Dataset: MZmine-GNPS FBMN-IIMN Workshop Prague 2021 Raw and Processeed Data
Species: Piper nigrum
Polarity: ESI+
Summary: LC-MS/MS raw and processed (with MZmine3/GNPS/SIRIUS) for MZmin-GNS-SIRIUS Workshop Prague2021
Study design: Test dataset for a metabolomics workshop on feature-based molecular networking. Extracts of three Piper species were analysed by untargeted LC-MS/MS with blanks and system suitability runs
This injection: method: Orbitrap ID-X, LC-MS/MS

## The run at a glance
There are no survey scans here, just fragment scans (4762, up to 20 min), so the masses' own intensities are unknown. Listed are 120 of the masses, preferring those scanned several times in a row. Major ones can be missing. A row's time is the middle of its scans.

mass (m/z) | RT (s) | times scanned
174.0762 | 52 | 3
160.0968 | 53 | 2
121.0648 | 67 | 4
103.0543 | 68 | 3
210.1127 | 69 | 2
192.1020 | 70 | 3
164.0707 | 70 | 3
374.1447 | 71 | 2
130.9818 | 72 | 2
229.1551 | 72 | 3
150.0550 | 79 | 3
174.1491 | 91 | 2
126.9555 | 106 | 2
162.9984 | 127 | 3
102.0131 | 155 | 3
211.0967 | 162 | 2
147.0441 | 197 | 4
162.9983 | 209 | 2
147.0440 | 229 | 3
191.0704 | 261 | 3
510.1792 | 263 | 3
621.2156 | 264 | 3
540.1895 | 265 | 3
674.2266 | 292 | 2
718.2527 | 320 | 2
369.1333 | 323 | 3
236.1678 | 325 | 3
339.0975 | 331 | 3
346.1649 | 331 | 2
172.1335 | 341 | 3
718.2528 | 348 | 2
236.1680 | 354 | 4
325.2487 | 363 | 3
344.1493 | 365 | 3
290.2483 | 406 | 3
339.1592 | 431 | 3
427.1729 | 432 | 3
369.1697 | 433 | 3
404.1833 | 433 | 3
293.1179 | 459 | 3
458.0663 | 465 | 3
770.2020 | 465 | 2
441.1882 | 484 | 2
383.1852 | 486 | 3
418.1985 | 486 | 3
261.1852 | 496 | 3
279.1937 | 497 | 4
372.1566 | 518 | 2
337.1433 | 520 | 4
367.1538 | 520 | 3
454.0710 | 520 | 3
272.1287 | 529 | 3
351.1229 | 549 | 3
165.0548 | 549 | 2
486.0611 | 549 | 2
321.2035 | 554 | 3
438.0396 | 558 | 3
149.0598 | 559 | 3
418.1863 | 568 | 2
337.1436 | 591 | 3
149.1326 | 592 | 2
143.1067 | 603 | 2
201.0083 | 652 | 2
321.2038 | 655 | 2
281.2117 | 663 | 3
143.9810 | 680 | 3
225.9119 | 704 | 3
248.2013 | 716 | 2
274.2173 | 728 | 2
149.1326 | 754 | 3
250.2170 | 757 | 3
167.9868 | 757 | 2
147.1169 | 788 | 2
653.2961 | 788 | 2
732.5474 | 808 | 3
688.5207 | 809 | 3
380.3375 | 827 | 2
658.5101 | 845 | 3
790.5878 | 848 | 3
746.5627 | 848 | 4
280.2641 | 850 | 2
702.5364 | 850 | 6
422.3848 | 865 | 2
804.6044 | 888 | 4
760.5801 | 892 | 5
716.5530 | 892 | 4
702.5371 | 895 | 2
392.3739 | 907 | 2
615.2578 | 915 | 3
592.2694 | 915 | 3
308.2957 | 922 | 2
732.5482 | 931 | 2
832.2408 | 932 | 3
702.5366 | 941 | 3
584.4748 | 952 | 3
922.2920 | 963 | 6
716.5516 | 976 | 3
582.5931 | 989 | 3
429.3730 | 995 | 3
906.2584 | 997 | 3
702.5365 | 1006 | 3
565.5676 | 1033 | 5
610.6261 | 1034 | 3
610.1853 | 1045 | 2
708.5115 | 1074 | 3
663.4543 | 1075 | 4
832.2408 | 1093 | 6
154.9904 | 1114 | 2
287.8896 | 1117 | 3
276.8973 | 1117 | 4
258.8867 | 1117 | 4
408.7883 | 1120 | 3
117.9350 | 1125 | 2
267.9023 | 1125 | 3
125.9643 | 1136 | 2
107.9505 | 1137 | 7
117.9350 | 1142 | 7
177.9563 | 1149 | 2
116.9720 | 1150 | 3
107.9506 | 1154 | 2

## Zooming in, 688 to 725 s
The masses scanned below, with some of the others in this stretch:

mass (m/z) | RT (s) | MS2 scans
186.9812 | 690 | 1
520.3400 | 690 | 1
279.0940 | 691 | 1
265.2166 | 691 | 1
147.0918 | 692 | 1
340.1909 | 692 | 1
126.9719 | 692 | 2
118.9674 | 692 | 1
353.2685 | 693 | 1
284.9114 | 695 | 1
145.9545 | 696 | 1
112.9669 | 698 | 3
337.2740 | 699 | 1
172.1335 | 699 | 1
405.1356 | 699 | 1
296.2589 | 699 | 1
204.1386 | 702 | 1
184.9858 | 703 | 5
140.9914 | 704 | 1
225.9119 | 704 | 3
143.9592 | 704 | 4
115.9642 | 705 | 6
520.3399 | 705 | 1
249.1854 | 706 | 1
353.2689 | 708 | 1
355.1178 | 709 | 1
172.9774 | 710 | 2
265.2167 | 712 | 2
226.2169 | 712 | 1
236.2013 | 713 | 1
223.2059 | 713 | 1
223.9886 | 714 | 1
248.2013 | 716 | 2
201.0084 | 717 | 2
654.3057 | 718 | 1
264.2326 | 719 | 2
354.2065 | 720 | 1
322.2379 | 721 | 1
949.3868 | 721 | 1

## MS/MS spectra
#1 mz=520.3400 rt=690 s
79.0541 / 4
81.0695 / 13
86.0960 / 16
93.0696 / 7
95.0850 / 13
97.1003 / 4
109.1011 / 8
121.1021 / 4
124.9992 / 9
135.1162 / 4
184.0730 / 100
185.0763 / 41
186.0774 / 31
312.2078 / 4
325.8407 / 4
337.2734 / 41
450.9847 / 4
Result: Probably LPC 18:2, C26H50NO7P, as [M+H]+.
Peak assignments:
- 81.0695 = C6H9+
- 86.0960 = C5H12N+
- 93.0696 = C7H9+
- 95.0850 = C7H11+
- 97.1003 = C7H13+
- 109.1011 = C8H13+
- 124.9992 = C2H6O4P+
- 184.0730 = C5H15NO4P+
- 337.2734 = C21H37O3+

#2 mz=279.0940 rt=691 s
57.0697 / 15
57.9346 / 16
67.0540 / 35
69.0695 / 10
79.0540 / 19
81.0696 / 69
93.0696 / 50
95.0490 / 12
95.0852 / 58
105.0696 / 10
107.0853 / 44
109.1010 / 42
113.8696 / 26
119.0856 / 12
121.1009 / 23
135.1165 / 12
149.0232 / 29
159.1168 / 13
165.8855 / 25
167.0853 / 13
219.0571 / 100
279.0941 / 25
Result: Ion formula C18H16OP+; adduct and structure open.

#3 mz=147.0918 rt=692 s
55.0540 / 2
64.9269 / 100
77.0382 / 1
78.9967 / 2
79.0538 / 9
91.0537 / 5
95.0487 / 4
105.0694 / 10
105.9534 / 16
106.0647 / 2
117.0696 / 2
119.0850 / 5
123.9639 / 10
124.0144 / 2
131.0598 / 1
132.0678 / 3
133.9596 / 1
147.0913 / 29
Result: Ion formula probably C9H11N2+. This spectrum alone may not be enough to confirm it. Some main peaks are unassigned, so the spectrum may be mixed.

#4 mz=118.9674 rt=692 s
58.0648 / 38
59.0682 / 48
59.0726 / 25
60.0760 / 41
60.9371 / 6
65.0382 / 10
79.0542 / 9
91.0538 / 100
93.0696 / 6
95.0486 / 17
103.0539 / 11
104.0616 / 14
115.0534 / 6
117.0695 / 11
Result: Not annotated.

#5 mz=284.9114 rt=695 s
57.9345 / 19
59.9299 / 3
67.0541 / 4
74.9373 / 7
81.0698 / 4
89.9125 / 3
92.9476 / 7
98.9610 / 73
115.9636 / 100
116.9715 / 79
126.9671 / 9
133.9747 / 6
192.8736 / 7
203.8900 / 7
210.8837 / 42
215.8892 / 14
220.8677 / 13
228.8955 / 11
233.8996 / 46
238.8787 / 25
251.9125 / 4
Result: Likely inorganic or metal-containing ion.

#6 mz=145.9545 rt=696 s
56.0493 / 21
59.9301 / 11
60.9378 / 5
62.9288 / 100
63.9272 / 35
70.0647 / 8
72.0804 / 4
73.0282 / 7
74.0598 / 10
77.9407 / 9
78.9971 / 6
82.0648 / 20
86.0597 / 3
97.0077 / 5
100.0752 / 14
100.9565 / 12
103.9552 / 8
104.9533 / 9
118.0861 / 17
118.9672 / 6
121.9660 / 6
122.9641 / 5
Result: Likely inorganic or metal-containing ion. This scan alone may not settle the call.

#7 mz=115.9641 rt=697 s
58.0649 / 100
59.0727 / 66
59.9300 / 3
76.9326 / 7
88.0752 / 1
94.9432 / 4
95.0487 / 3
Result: Likely nickel adduct ion: NiC2H4NO+. This scan alone may not settle the call.

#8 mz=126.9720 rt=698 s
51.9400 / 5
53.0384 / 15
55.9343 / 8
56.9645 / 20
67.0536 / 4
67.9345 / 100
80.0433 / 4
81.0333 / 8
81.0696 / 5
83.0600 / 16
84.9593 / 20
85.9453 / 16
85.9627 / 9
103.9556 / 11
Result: Likely inorganic or metal-containing ion.

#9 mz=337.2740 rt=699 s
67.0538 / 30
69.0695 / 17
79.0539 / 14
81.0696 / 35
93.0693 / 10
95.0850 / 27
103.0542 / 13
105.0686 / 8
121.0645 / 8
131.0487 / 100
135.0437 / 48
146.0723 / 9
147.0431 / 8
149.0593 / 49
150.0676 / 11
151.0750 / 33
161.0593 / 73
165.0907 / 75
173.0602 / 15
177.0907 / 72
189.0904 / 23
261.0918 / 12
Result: Ion C21H37O3+, likely [M+H]+ of C21H36O3; structure open.
Peak assignments:
- 67.0538 = C5H7+
- 69.0695 = C5H9+
- 79.0539 = C6H7+
- 81.0696 = C6H9+
- 93.0693 = C7H9+
- 95.0850 = C7H11+
- 103.0542 = C8H7+
- 105.0686 = C8H9+
- 121.0645 = C8H9O+
- 131.0487 = C9H7O+
- 135.0437 = C8H7O2+
- 149.0593 = C9H9O2+
- 150.0676 = C9H10O2+•
- 151.0750 = C9H11O2+
- 165.0907 = C10H13O2+
- 177.0907 = C11H13O2+

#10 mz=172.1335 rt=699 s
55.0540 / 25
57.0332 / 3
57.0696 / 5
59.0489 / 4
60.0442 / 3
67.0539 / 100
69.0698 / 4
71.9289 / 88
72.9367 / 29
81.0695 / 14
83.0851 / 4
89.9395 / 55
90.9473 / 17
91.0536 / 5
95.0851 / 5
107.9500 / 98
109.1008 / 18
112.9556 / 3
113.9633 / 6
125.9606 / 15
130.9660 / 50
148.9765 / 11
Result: Ion formula C9H18NO2+; adduct and structure open. This scan alone may not settle the call. Some main peaks are unassigned, so the spectrum may be mixed.

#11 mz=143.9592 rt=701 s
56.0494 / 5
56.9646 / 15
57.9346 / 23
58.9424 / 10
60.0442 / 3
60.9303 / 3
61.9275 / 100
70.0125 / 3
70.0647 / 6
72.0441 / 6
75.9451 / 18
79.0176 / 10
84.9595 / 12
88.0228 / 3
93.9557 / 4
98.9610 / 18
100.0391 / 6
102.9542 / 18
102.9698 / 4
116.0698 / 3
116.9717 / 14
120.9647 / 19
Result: Likely inorganic or metal-containing ion.

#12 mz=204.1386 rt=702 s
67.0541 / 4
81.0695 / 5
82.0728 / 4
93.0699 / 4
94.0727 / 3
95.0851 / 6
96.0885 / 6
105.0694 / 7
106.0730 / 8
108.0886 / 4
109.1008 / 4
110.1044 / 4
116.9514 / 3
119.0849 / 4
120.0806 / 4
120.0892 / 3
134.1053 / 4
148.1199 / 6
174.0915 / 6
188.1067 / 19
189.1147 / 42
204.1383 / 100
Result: Ion C13H18NO+, likely [M+H]+ of C13H17NO; structure open.
Peak assignments:
- 67.0541 = C5H7+
- 81.0695 = C6H9+
- 93.0699 = C7H9+
- 95.0851 = C7H11+
- 105.0694 = C8H9+
- 109.1008 = C8H13+
- 119.0849 = C9H11+
- 120.0806 = C8H10N+
- 174.0915 = C11H12NO+
- 188.1067 = C12H14NO+
- 189.1147 = C12H15NO+•
- 204.1383 = C13H18NO+ (precursor)

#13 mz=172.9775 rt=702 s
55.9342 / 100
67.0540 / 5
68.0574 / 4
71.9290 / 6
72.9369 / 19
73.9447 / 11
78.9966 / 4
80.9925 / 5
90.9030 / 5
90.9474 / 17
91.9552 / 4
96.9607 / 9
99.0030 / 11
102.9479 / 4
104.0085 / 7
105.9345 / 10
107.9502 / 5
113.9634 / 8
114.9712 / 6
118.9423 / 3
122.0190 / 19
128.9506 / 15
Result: Likely inorganic or metal-containing ion.

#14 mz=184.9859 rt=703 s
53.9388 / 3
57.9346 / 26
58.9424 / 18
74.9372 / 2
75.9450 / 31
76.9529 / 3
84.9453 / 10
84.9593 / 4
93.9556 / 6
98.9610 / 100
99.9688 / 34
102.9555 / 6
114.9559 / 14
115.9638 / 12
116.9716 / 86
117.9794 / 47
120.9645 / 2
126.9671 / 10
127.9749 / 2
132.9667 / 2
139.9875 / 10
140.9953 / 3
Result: Likely inorganic or metal-containing ion.

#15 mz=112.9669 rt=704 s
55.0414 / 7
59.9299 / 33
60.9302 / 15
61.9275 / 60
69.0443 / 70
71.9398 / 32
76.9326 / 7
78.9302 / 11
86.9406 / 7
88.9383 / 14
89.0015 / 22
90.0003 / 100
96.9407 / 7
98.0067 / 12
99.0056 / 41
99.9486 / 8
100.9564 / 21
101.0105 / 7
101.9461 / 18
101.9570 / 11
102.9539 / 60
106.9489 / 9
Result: Likely inorganic or metal-containing ion.

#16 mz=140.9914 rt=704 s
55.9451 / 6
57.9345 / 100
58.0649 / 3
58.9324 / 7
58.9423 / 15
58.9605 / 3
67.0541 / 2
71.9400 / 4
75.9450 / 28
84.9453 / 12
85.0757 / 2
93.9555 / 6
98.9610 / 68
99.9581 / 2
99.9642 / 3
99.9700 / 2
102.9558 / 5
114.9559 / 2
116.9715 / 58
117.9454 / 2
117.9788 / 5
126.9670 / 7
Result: Likely inorganic or metal-containing ion.

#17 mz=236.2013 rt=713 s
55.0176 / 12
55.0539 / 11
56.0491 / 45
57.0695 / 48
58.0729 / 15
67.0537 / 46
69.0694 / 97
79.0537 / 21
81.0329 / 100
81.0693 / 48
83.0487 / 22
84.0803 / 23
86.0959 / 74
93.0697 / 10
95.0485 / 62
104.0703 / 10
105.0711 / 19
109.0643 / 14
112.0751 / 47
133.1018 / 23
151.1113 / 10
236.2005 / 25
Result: Probably FA 10:2 amide of piperidine, C15H25NO, as [M+H]+.
Peak assignments:
- 55.0176 = C3H3O+
- 55.0539 = C4H7+
- 56.0491 = C3H6N+
- 57.0695 = C4H9+
- 67.0537 = C5H7+
- 69.0694 = C5H9+
- 79.0537 = C6H7+
- 81.0329 = C5H5O+
- 81.0693 = C6H9+
- 83.0487 = C5H7O+
- 84.0803 = C5H10N+
- 86.0959 = C5H12N+
- 93.0697 = C7H9+
- 95.0485 = C6H7O+
- 109.0643 = C7H9O+
- 112.0751 = C6H10NO+
- 151.1113 = C10H15O+
- 236.2005 = C15H26NO+ (precursor)

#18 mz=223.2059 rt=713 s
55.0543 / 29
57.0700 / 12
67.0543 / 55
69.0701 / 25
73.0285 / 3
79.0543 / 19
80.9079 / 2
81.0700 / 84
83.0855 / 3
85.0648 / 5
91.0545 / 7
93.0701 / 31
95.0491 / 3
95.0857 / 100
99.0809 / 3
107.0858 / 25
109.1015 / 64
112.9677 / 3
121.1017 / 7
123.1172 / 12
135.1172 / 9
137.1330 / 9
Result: Ion formula C15H27O+; adduct and structure open.
Peak assignments:
- 55.0543 = C4H7+
- 57.0700 = C4H9+
- 67.0543 = C5H7+
- 69.0701 = C5H9+
- 79.0543 = C6H7+
- 81.0700 = C6H9+
- 85.0648 = C5H9O+
- 91.0545 = C7H7+
- 93.0701 = C7H9+
- 95.0857 = C7H11+
- 107.0858 = C8H11+
- 109.1015 = C8H13+
- 121.1017 = C9H13+
- 123.1172 = C9H15+
- 135.1172 = C10H15+
- 137.1330 = C10H17+

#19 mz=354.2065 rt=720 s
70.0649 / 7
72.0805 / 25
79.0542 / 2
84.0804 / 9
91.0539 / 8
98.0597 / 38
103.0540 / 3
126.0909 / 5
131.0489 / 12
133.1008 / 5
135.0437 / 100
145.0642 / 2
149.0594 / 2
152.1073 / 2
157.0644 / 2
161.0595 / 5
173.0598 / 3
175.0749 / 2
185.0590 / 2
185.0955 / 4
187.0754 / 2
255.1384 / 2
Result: Ion formula C22H28NO3+; adduct and structure open.
Peak assignments:
- 70.0649 = C4H8N+
- 72.0805 = C4H10N+
- 84.0804 = C5H10N+
- 91.0539 = C7H7+
- 98.0597 = C5H8NO+
- 126.0909 = C7H12NO+
- 131.0489 = C9H7O+
- 133.1008 = C10H13+
- 135.0437 = C8H7O2+
- 161.0595 = C10H9O2+

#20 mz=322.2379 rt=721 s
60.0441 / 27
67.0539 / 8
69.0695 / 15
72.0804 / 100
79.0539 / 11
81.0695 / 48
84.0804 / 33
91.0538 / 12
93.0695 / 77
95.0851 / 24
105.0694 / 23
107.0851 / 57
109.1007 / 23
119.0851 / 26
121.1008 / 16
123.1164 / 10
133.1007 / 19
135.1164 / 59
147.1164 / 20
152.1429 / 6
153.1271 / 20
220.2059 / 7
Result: Ion formula C19H32NO3+; adduct and structure open.
Peak assignments:
- 60.0441 = C2H6NO+
- 67.0539 = C5H7+
- 69.0695 = C5H9+
- 72.0804 = C4H10N+
- 79.0539 = C6H7+
- 81.0695 = C6H9+
- 84.0804 = C5H10N+
- 91.0538 = C7H7+
- 93.0695 = C7H9+
- 95.0851 = C7H11+
- 105.0694 = C8H9+
- 107.0851 = C8H11+
- 109.1007 = C8H13+
- 119.0851 = C9H11+
- 121.1008 = C9H13+
- 123.1164 = C9H15+
- 133.1007 = C10H13+
- 135.1164 = C10H15+
- 147.1164 = C11H15+
- 152.1429 = C10H18N+
- 153.1271 = C10H17O+
- 220.2059 = C15H26N+

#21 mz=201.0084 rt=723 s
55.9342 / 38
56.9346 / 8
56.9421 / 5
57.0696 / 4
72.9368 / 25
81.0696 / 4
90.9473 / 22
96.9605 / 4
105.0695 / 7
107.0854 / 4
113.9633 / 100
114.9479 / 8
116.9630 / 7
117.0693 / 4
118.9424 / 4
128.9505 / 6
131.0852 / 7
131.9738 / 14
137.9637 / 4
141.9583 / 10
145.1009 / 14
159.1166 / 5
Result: Likely iron adduct ion: FeC6H11NO3+.

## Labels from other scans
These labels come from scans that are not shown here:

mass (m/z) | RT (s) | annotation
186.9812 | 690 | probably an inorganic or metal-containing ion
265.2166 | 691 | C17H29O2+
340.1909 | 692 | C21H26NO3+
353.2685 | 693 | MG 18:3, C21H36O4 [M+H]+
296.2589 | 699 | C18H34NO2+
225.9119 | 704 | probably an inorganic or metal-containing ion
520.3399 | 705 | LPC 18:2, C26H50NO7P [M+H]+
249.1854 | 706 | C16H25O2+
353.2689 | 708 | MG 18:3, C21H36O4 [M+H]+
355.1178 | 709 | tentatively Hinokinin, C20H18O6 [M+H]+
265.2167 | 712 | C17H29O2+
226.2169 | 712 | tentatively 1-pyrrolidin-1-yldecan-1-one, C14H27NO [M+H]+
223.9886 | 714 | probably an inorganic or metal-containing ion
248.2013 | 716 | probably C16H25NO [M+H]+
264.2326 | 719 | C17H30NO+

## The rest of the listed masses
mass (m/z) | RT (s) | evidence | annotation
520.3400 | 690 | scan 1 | likely LPC 18:2, C26H50NO7P [M+H]+
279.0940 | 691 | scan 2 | probably C18H16OP+
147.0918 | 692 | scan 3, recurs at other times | tentatively C9H11N2+ (the spectrum may be mixed) (perhaps background, or a peak's tail)
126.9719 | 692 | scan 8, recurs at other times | probably an inorganic or metal-containing ion (perhaps background, or a peak's tail)
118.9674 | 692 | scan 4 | unknown
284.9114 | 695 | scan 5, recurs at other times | probably an inorganic or metal-containing ion (perhaps background, or a peak's tail)
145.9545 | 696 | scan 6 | probably an inorganic or metal-containing ion
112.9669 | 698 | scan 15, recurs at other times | probably an inorganic or metal-containing ion (perhaps background, or a peak's tail)
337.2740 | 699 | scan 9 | probably C21H36O3 [M+H]+
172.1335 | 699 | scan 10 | probably C9H18NO2+ (the spectrum may be mixed)
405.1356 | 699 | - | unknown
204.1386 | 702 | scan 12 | probably C13H17NO [M+H]+
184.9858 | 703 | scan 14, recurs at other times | probably an inorganic or metal-containing ion (perhaps background, or a peak's tail)
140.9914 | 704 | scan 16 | probably an inorganic or metal-containing ion
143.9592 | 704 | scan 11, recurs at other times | probably an inorganic or metal-containing ion (perhaps background, or a peak's tail)
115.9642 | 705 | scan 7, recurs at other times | probably a nickel adduct ion (perhaps background, or a peak's tail)
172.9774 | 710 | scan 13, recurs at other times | probably an inorganic or metal-containing ion (perhaps background, or a peak's tail)
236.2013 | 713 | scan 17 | likely FA 10:2 amide of piperidine, C15H25NO [M+H]+
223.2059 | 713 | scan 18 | C15H27O+
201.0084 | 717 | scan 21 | probably an iron adduct ion
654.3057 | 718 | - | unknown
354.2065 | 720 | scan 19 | C22H28NO3+
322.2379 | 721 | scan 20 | C19H32NO3+
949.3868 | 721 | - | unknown